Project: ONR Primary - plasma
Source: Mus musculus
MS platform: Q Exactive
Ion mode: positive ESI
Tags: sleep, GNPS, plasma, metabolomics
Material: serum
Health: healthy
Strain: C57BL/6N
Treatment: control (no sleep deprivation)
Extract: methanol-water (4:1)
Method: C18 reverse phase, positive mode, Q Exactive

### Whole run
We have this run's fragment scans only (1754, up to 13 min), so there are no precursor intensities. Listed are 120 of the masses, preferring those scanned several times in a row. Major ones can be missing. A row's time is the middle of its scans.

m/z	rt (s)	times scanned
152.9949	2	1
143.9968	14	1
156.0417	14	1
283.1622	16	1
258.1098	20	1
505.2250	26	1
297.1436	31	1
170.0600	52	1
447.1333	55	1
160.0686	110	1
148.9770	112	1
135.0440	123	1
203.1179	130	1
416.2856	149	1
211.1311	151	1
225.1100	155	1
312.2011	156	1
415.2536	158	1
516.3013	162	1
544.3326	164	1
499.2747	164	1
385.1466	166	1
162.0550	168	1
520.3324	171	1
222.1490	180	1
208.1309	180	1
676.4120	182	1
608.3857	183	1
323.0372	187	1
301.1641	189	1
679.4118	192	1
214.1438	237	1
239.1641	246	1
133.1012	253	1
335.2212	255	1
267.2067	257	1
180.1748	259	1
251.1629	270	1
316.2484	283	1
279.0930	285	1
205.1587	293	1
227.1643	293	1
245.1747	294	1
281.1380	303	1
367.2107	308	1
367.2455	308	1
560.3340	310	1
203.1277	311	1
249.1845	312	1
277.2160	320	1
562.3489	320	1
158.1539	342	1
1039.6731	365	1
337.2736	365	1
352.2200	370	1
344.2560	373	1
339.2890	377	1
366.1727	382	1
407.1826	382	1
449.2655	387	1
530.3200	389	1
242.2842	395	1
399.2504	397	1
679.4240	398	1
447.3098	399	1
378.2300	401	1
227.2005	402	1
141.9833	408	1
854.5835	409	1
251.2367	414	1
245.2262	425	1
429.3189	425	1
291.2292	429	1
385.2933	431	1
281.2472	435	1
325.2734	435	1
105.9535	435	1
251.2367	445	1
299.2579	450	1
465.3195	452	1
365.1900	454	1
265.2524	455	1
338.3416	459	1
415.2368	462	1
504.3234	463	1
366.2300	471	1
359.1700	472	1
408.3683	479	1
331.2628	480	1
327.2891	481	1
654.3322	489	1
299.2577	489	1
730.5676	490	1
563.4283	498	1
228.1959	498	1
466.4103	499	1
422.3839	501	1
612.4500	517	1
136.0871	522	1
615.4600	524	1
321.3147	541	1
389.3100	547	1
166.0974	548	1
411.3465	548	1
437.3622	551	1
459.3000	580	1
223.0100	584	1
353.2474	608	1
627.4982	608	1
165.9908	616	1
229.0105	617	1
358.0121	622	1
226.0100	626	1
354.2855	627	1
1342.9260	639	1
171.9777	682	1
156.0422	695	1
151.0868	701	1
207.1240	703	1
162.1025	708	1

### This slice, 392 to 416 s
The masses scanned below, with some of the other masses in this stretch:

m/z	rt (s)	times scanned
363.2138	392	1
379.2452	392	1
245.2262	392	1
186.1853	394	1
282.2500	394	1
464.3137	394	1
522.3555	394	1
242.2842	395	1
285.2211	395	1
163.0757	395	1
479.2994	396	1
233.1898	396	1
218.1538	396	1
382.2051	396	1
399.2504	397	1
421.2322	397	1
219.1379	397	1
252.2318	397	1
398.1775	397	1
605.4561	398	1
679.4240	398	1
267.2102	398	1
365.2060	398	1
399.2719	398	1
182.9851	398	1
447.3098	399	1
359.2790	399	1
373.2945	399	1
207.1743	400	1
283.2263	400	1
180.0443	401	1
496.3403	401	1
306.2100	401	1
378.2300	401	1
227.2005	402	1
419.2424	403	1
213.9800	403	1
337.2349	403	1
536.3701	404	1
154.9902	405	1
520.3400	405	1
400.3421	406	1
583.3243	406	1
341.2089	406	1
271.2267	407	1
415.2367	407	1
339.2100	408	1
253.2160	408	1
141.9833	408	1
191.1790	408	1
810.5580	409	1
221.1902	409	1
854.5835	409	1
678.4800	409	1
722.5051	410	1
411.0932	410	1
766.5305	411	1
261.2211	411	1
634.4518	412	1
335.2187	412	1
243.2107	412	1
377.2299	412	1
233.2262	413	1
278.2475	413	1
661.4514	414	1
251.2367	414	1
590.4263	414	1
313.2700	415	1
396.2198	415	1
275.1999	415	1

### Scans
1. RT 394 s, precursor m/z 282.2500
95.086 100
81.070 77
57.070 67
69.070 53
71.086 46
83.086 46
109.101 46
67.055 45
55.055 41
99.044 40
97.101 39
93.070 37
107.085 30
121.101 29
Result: Small ions: 81.070 C6H9+, 71.086 C5H11+, 69.070 C5H9+, 67.055 C5H7+, 57.070 C4H9+, 55.055 C4H7+. Formula: undetermined. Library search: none.

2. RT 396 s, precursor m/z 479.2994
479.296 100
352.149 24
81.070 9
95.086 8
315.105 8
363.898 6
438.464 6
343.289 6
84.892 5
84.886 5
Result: Small ions: 95.086 C7H11+, 81.070 C6H9+. Formula: undetermined. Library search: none.

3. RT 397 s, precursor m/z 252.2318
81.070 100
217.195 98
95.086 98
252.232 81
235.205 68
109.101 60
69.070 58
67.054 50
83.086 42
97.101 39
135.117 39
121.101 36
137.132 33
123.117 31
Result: A weak lead: FA 16:2 amide, C16H29NO, [M+H]+.
Annotated peaks:
  67.054: C5H7+
  69.070: C5H9+
  81.070: C6H9+
  83.086: C6H11+
  95.086: C7H11+
  97.101: C7H13+
  109.101: C8H13+
  121.101: C9H13+
  123.117: C9H15+
  135.117: C10H15+
  137.132: C10H17+
  217.195: C16H25+ loss of H2O + NH3
  235.205: C16H27O+ loss of NH3
  252.232: C16H30NO+ precursor

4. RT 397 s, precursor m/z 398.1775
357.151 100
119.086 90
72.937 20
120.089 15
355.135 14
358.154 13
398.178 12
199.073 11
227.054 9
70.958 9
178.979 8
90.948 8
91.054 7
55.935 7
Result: Likely iron adduct ion: FeC16H38O5S+.

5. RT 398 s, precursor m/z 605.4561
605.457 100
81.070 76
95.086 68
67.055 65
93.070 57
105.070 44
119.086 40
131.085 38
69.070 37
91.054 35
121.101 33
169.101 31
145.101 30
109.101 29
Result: Ion formula probably C40H61O4+.
Annotated peaks:
  67.055: C5H7+
  69.070: C5H9+
  81.070: C6H9+
  91.054: C7H7+
  93.070: C7H9+
  95.086: C7H11+
  105.070: C8H9+
  109.101: C8H13+
  119.086: C9H11+
  121.101: C9H13+
  131.085: C10H11+
  145.101: C11H13+
  169.101: C13H13+
  605.457: C40H61O4+ precursor

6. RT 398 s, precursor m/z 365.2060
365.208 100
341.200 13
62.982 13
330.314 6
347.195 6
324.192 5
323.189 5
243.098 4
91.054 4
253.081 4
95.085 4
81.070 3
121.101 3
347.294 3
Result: Mass differences fit H2O to 347.195. Small ions: 121.101 C9H13+, 95.085 C7H11+, 91.054 C7H7+, 81.070 C6H9+. Possible markers: 91.054 (benzyl or tropylium). Formula: undetermined. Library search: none.

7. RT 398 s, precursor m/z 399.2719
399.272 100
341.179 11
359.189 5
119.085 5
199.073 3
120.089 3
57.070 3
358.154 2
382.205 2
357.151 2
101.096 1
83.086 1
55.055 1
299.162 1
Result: Small ions: 119.085 C9H11+, 101.096 C6H13O+, 83.086 C6H11+, 57.070 C4H9+, 55.055 C4H7+. Formula: undetermined. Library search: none.

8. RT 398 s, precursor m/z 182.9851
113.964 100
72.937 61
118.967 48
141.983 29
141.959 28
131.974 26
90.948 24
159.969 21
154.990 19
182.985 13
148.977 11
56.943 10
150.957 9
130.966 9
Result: Reads as inorganic or metal-containing ion.

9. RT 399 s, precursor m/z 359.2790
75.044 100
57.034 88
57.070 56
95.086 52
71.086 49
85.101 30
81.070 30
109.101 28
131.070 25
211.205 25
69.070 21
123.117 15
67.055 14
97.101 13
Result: The ion is C20H39O5+.
Annotated peaks:
  57.034: C3H5O+
  57.070: C4H9+
  67.055: C5H7+
  69.070: C5H9+
  71.086: C5H11+
  75.044: C3H7O2+
  81.070: C6H9+
  85.101: C6H13+
  95.086: C7H11+
  97.101: C7H13+
  109.101: C8H13+
  123.117: C9H15+
  131.070: C6H11O3+
  211.205: C14H27O+
Chance of each structure:
  [3-(2,3-dihydroxypropoxy)-2-hydroxypropyl] tetradecanoate, CCCCCCCCCCCCCC(=O)OCC(O)COCC(O)CO as [M+H-H2O]+: 27%
  CCCCCCCCCCCCCC(=O)OC(CO)COCC(O)CO as [M+H-H2O]+: 6%
  2,3-dihydroxypropyl 2-tetradecyloxirane-2-carboxylate, CCCCCCCCCCCCCCC1(C(=O)OCC(O)CO)CO1 as [M+H]+: 4%
  not listed: 63%

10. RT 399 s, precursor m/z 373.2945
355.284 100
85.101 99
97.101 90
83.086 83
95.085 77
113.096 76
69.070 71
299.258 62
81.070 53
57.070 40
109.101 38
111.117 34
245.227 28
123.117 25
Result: Likely formula C21H40O5 ([M+H]+, ion C21H41O5+).
Annotated peaks:
  57.070: C4H9+
  69.070: C5H9+
  81.070: C6H9+
  83.086: C6H11+
  85.101: C6H13+
  95.085: C7H11+
  97.101: C7H13+
  109.101: C8H13+
  111.117: C8H15+
  113.096: C7H13O+
  123.117: C9H15+
  245.227: C18H29+
  299.258: C18H35O3+ loss of C3H6O2
  355.284: C21H39O4+ loss of H2O

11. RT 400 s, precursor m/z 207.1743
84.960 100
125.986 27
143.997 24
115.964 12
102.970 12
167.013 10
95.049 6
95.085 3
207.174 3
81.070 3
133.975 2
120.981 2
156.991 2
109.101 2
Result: Ion formula probably C14H23O+. A better scan would help confirm this. Much of the strong signal is not assigned to this ion.

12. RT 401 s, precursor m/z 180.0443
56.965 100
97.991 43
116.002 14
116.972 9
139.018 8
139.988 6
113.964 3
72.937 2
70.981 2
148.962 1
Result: Likely calcium adduct ion: CaC6H10N3O+.

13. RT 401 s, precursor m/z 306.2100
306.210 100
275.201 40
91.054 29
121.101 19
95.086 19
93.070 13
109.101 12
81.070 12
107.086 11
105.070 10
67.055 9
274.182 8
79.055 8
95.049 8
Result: Small ions: 105.070 C8H9+, 95.086 C7H11+, 95.049 C6H7O+, 93.070 C7H9+, 91.054 C7H7+, 81.070 C6H9+, 79.055 C6H7+, 67.055 C5H7+. Possible markers: 91.054 (benzyl or tropylium). Formula: undetermined. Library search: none.

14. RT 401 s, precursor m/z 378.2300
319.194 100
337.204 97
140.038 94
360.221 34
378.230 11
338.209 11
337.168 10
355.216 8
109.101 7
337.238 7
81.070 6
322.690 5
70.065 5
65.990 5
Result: Small ions: 109.101 C8H13+, 81.070 C6H9+, 70.065 C4H8N+. Formula candidates: C18H36NO5S+ 0.45; C20H33N3O2P+ 0.15. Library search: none.

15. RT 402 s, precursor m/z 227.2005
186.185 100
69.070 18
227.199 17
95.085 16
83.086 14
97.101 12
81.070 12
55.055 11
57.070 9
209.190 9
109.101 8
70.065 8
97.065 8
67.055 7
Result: Likely formula C14H26O2 ([M+H]+, ion C14H27O2+).

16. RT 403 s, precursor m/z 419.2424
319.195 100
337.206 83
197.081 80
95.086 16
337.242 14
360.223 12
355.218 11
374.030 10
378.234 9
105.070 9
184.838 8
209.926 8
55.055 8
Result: Small ions: 105.070 C8H9+, 95.086 C7H11+, 55.055 C4H7+. Formula: undetermined. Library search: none.

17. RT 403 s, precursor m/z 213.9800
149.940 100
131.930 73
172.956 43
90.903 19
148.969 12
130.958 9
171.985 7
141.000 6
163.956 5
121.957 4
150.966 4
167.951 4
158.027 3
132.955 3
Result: Reads as inorganic or metal-containing ion.

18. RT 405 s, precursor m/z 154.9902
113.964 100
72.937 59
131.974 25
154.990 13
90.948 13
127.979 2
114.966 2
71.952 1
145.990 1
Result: Reads as inorganic or metal-containing ion.

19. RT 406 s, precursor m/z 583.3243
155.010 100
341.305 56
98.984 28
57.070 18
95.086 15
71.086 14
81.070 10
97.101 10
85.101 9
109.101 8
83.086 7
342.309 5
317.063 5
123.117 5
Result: Probably LPI 18:0, C27H53O12P, as [M+H-H2O]+.
Annotated peaks:
  57.070: C4H9+
  71.086: C5H11+
  81.070: C6H9+
  83.086: C6H11+
  85.101: C6H13+
  95.086: C7H11+
  97.101: C7H13+
  98.984: H4O4P+
  109.101: C8H13+
  123.117: C9H15+
  155.010: C3H8O5P+
  317.063: C9H18O10P+
  341.305: C21H41O3+

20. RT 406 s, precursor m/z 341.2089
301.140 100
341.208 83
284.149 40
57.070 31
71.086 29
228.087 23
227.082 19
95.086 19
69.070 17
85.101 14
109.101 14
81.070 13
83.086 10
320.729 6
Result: Small ions: 109.101 C8H13+, 95.086 C7H11+, 85.101 C6H13+, 83.086 C6H11+, 81.070 C6H9+, 71.086 C5H11+, 69.070 C5H9+, 57.070 C4H9+. Formula: undetermined. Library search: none.

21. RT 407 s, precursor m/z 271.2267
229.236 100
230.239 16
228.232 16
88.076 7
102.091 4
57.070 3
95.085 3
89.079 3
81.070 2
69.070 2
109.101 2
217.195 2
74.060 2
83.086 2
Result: The ion is C16H31O3+. A better scan would help confirm this. Much of the strong signal is not assigned to this ion.

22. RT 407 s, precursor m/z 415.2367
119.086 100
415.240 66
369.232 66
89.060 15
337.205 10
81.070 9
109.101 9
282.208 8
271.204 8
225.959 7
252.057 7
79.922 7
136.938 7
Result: Mass differences fit CH2O2 to 369.232. Formula candidates: C27H31N2O2+ 0.51; C19H35N4O4S+ 0.17. The first would be C27H30N2O2 as [M+H]+. Assuming C27H31N2O2+: fragment formulas: 369.232 C26H29N2+, 119.086 C9H11+, 109.101 C8H13+, 81.070 C6H9+. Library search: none.

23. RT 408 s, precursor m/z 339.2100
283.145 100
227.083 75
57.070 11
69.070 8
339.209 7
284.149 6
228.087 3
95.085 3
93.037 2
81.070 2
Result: Small ions: 69.070 C5H9+, 57.070 C4H9+. Formula: undetermined. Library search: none.

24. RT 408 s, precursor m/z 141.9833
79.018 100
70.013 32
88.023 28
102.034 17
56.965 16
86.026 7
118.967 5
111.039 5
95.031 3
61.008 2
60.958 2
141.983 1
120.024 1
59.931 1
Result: Small ions: 79.018 C5H3O+. Formula: undetermined. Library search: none.

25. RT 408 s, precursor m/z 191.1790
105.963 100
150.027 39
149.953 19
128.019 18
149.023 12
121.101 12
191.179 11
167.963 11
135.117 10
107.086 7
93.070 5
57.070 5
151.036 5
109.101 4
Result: Ion formula probably C14H23+. Much of the strong signal is not assigned to this ion.

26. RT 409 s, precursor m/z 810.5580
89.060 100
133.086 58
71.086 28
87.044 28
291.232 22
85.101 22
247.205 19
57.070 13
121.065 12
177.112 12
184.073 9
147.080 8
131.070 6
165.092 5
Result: [M+NH4]+ of C41H76O14; a weak lead is CCCCCCCCCc1ccc(OCCOCCOCCOCCOCCOCCOCCOCCOCCOCCOCCOCCOCCO)cc1 or something close to it.
Annotated peaks:
  57.070: C4H9+
  71.086: C5H11+
  85.101: C6H13+
  87.044: C4H7O2+
  89.060: C4H9O2+
  121.065: C8H9O+
  131.070: C6H11O3+
  133.086: C6H13O3+
  147.080: C10H11O+
  165.092: C10H13O2+
  177.112: C8H17O4+
  247.205: C17H27O+
  291.232: C19H31O2+
Chance of each structure for C41H76O14 [M+NH4]+:
  CCCCCCCCCc1ccc(OCCOCCOCCOCCOCCOCCOCCOCCOCCOCCOCCOCCOCCO)cc1: 23%
  CCCCCCC(C)(C)c1ccc(OCCOCCOCCOCCOCCOCCOCCOCCOCCOCCOCCOCCOCCO)cc1: 5%
  CCC(C)CCC(CC)c1ccc(OCCOCCOCCOCCOCCOCCOCCOCCOCCOCCOCCOCCOCCO)cc1: 5%
  CCCCCC(C)(CC)c1ccc(OCCOCCOCCOCCOCCOCCOCCOCCOCCOCCOCCOCCOCCO)cc1: 3%
  not listed: 64%

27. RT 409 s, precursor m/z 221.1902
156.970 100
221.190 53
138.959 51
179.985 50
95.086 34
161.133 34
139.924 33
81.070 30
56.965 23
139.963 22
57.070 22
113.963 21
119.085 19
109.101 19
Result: Likely formula C15H24O ([M+H]+, ion C15H25O+). Much of the strong signal is not assigned to this ion.

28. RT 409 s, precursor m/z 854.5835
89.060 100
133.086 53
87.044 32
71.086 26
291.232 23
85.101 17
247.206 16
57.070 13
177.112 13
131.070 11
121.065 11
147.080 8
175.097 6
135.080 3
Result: [M+NH4]+ of C43H80O15; a weak lead is CCCCCCCCCc1ccc(OCCOCCOCCOCCOCCOCCOCCOCCOCCOCCOCCOCCOCCOCCO)cc1 or something close to it.
Annotated peaks:
  57.070: C4H9+
  71.086: C5H11+
  85.101: C6H13+
  87.044: C4H7O2+
  89.060: C4H9O2+
  121.065: C8H9O+
  131.070: C6H11O3+
  133.086: C6H13O3+
  147.080: C10H11O+
  175.097: C8H15O4+
  177.112: C8H17O4+
  247.206: C17H27O+
  291.232: C19H31O2+
Chance of each structure for C43H80O15 [M+NH4]+:
  CCCCCCCCCc1ccc(OCCOCCOCCOCCOCCOCCOCCOCCOCCOCCOCCOCCOCCOCCO)cc1: 33%
  CCC(C)CCC(CC)c1ccc(OCCOCCOCCOCCOCCOCCOCCOCCOCCOCCOCCOCCOCCOCCO)cc1: 6%
  CCCCCCC(C)(C)c1ccc(OCCOCCOCCOCCOCCOCCOCCOCCOCCOCCOCCOCCOCCOCCO)cc1: 4%
  not listed: 57%

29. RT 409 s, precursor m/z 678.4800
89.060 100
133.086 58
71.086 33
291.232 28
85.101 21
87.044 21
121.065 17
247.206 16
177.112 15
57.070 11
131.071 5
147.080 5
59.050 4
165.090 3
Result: Likely formula C35H64O11 ([M+NH4]+, ion C35H68NO11+).
Annotated peaks:
  57.070: C4H9+
  59.050: C3H7O+
  71.086: C5H11+
  85.101: C6H13+
  87.044: C4H7O2+
  89.060: C4H9O2+
  121.065: C8H9O+
  131.071: C6H11O3+
  133.086: C6H13O3+
  147.080: C10H11O+
  177.112: C8H17O4+
  247.206: C17H27O+
  291.232: C19H31O2+
Chance of each structure for C35H64O11 [M+NH4]+:
  CCCCCCCCCc1ccc(OCCOCCOCCOCCOCCOCCOCCOCCOCCOCCO)cc1: 29%
  CCCCCCC(C)(C)c1ccc(OCCOCCOCCOCCOCCOCCOCCOCCOCCOCCO)cc1: 14%
  CC(C)C(C)CC(C)(C)c1ccc(OCCOCCOCCOCCOCCOCCOCCOCCOCCOCCO)cc1: 6%
  CC(C)CCCCCCc1ccc(OCCOCCOCCOCCOCCOCCOCCOCCOCCOCCO)cc1: 3%
  not listed: 48%

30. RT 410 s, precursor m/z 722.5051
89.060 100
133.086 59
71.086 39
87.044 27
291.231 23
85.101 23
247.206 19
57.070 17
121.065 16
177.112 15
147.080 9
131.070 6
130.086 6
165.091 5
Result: [M+NH4]+ of C37H68O12; a weak lead is CCCCCCCCCc1ccc(OCCOCCOCCOCCOCCOCCOCCOCCOCCOCCOCCO)cc1 or something close to it. Class: Phenol ethers.
Annotated peaks:
  57.070: C4H9+
  71.086: C5H11+
  85.101: C6H13+
  87.044: C4H7O2+
  89.060: C4H9O2+
  121.065: C8H9O+
  131.070: C6H11O3+
  133.086: C6H13O3+
  147.080: C10H11O+
  165.091: C10H13O2+
  177.112: C8H17O4+
  247.206: C17H27O+
  291.231: C19H31O2+
Chance of each structure for C37H68O12 [M+NH4]+:
  CCCCCCCCCc1ccc(OCCOCCOCCOCCOCCOCCOCCOCCOCCOCCOCCO)cc1: 37%
  CCCCCCC(C)(C)c1ccc(OCCOCCOCCOCCOCCOCCOCCOCCOCCOCCOCCO)cc1: 11%
  CCC(C)CCC(CC)c1ccc(OCCOCCOCCOCCOCCOCCOCCOCCOCCOCCOCCO)cc1: 6%
  not listed: 46%

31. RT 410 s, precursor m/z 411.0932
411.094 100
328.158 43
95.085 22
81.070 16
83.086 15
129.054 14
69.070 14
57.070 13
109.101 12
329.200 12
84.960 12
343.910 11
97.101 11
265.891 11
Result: Small ions: 109.101 C8H13+, 97.101 C7H13+, 95.085 C7H11+, 83.086 C6H11+, 81.070 C6H9+, 69.070 C5H9+, 57.070 C4H9+. Formula: undetermined. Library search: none.

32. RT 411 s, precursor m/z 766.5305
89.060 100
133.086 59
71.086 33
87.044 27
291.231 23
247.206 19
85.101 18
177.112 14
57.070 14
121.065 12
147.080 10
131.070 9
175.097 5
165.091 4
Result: [M+NH4]+ of C39H72O13; a weak lead is CCCCCCCCCc1ccc(OCCOCCOCCOCCOCCOCCOCCOCCOCCOCCOCCOCCO)cc1 or something close to it.
Annotated peaks:
  57.070: C4H9+
  71.086: C5H11+
  85.101: C6H13+
  87.044: C4H7O2+
  89.060: C4H9O2+
  121.065: C8H9O+
  131.070: C6H11O3+
  133.086: C6H13O3+
  147.080: C10H11O+
  165.091: C10H13O2+
  175.097: C8H15O4+
  177.112: C8H17O4+
  247.206: C17H27O+
  291.231: C19H31O2+
Chance of each structure for C39H72O13 [M+NH4]+:
  CCCCCCCCCc1ccc(OCCOCCOCCOCCOCCOCCOCCOCCOCCOCCOCCOCCO)cc1: 33%
  CCCCCCC(C)(C)c1ccc(OCCOCCOCCOCCOCCOCCOCCOCCOCCOCCOCCOCCO)cc1: 4%
  not listed: 63%

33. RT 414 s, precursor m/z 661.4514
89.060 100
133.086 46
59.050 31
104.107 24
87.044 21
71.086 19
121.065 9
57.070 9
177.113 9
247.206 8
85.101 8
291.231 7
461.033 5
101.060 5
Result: Comes out with scan 29, and together they fit one molecule, C35H64O11, as [M+NH4]+ there and [M+H]+ here. Tentatively CCCCCCCCCc1ccc(OCCOCCOCCOCCOCCOCCOCCOCCOCCOCCO)cc1 (C35H64O11, [M+H]+).
Annotated peaks:
  57.070: C4H9+
  59.050: C3H7O+
  71.086: C5H11+
  85.101: C6H13+
  87.044: C4H7O2+
  89.060: C4H9O2+
  101.060: C5H9O2+
  121.065: C8H9O+
  133.086: C6H13O3+
  177.113: C8H17O4+
  247.206: C17H27O+
  291.231: C19H31O2+
Chance of each structure for C35H64O11 [M+H]+:
  CCCCCCCCCc1ccc(OCCOCCOCCOCCOCCOCCOCCOCCOCCOCCO)cc1: 54%
  CCCCCCCCCc1ccccc1OCCOCCOCCOCCOCCOCCOCCOCCOCCOCCO: 5%
  not listed: 41%

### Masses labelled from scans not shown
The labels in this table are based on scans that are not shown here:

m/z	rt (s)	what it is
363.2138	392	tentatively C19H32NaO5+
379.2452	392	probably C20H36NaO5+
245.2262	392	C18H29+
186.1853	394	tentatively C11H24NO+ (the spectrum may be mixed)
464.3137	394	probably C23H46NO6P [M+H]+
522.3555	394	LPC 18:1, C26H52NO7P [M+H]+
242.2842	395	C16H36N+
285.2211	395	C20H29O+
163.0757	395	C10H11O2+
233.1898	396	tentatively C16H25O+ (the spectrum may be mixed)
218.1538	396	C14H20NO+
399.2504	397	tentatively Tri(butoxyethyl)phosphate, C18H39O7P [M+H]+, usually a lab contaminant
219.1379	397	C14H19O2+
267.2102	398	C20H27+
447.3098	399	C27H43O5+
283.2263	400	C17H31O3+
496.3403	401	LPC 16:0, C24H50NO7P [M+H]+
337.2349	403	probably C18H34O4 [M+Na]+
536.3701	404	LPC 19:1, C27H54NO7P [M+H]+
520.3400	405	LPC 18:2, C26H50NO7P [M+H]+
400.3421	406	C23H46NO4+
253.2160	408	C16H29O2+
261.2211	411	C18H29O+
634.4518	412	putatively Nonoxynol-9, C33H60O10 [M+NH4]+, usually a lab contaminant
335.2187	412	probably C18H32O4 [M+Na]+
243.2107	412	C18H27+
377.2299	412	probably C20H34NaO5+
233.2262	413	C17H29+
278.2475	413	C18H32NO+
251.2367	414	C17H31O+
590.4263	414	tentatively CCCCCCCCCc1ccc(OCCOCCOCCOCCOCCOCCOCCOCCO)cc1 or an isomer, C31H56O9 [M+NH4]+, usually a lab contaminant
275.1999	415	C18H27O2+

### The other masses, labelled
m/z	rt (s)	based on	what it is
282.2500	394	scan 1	no label
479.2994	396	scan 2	no label
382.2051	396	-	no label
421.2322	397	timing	probably [M+Na]+ of the molecule that gives 399.2504 (tentatively Tri(butoxyethyl)phosphate), usually a lab contaminant
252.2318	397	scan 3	tentatively FA 16:2 amide, C16H29NO [M+H]+
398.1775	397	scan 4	probably an iron adduct ion
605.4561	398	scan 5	tentatively C40H61O4+
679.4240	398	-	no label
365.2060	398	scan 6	no label
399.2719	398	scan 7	no label
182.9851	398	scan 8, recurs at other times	probably an inorganic or metal-containing ion (perhaps background, or a peak's tail)
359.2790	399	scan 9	C20H39O5+
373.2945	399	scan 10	probably C21H40O5 [M+H]+
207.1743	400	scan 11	tentatively C14H23O+ (the spectrum may be mixed)
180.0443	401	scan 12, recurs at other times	probably a calcium adduct ion (perhaps background, or a peak's tail)
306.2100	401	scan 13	no label
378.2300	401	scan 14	no label
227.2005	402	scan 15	probably C14H26O2 [M+H]+
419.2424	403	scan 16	no label
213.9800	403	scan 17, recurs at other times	probably an inorganic or metal-containing ion (perhaps background, or a peak's tail)
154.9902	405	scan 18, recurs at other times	probably an inorganic or metal-containing ion (perhaps background, or a peak's tail)
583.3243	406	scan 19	likely LPI 18:0, C27H53O12P [M+H-H2O]+
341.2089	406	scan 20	no label
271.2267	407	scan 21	probably C16H31O3+ (the spectrum may be mixed)
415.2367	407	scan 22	no label
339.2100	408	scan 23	no label
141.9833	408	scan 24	no label
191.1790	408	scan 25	tentatively C14H23+ (the spectrum may be mixed)
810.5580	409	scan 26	tentatively CCCCCCCCCc1ccc(OCCOCCOCCOCCOCCOCCOCCOCCOCCOCCOCCOCCOCCO)cc1 or an isomer, C41H76O14 [M+NH4]+, usually a lab contaminant
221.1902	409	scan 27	probably C15H24O [M+H]+ (the spectrum may be mixed)
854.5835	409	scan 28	tentatively CCCCCCCCCc1ccc(OCCOCCOCCOCCOCCOCCOCCOCCOCCOCCOCCOCCOCCOCCO)cc1 or an isomer, C43H80O15 [M+NH4]+, usually a lab contaminant
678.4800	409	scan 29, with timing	probably [M+NH4]+ of the molecule that gives 661.4514 (C35H64O11), usually a lab contaminant
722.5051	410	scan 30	tentatively CCCCCCCCCc1ccc(OCCOCCOCCOCCOCCOCCOCCOCCOCCOCCOCCO)cc1 or an isomer, C37H68O12 [M+NH4]+, usually a lab contaminant
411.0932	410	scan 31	no label
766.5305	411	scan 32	tentatively CCCCCCCCCc1ccc(OCCOCCOCCOCCOCCOCCOCCOCCOCCOCCOCCOCCO)cc1 or an isomer, C39H72O13 [M+NH4]+, usually a lab contaminant
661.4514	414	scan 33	tentatively CCCCCCCCCc1ccc(OCCOCCOCCOCCOCCOCCOCCOCCOCCOCCO)cc1, C35H64O11 [M+H]+, usually a lab contaminant
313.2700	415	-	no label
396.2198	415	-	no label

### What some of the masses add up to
- At 397 s, 2 masses probably come from one molecule, tentatively Tri(butoxyethyl)phosphate (C18H39O7P), usually a lab contaminant: 399.2504 [M+H]+ and 421.2322 [M+Na]+.
- At 414 s, 2 masses probably come from one molecule, tentatively CCCCCCCCCc1ccc(OCCOCCOCCOCCOCCOCCOCCOCCOCCOCCO)cc1 (C35H64O11), usually a lab contaminant: 661.4514 [M+H]+ and 678.4800 [M+NH4]+.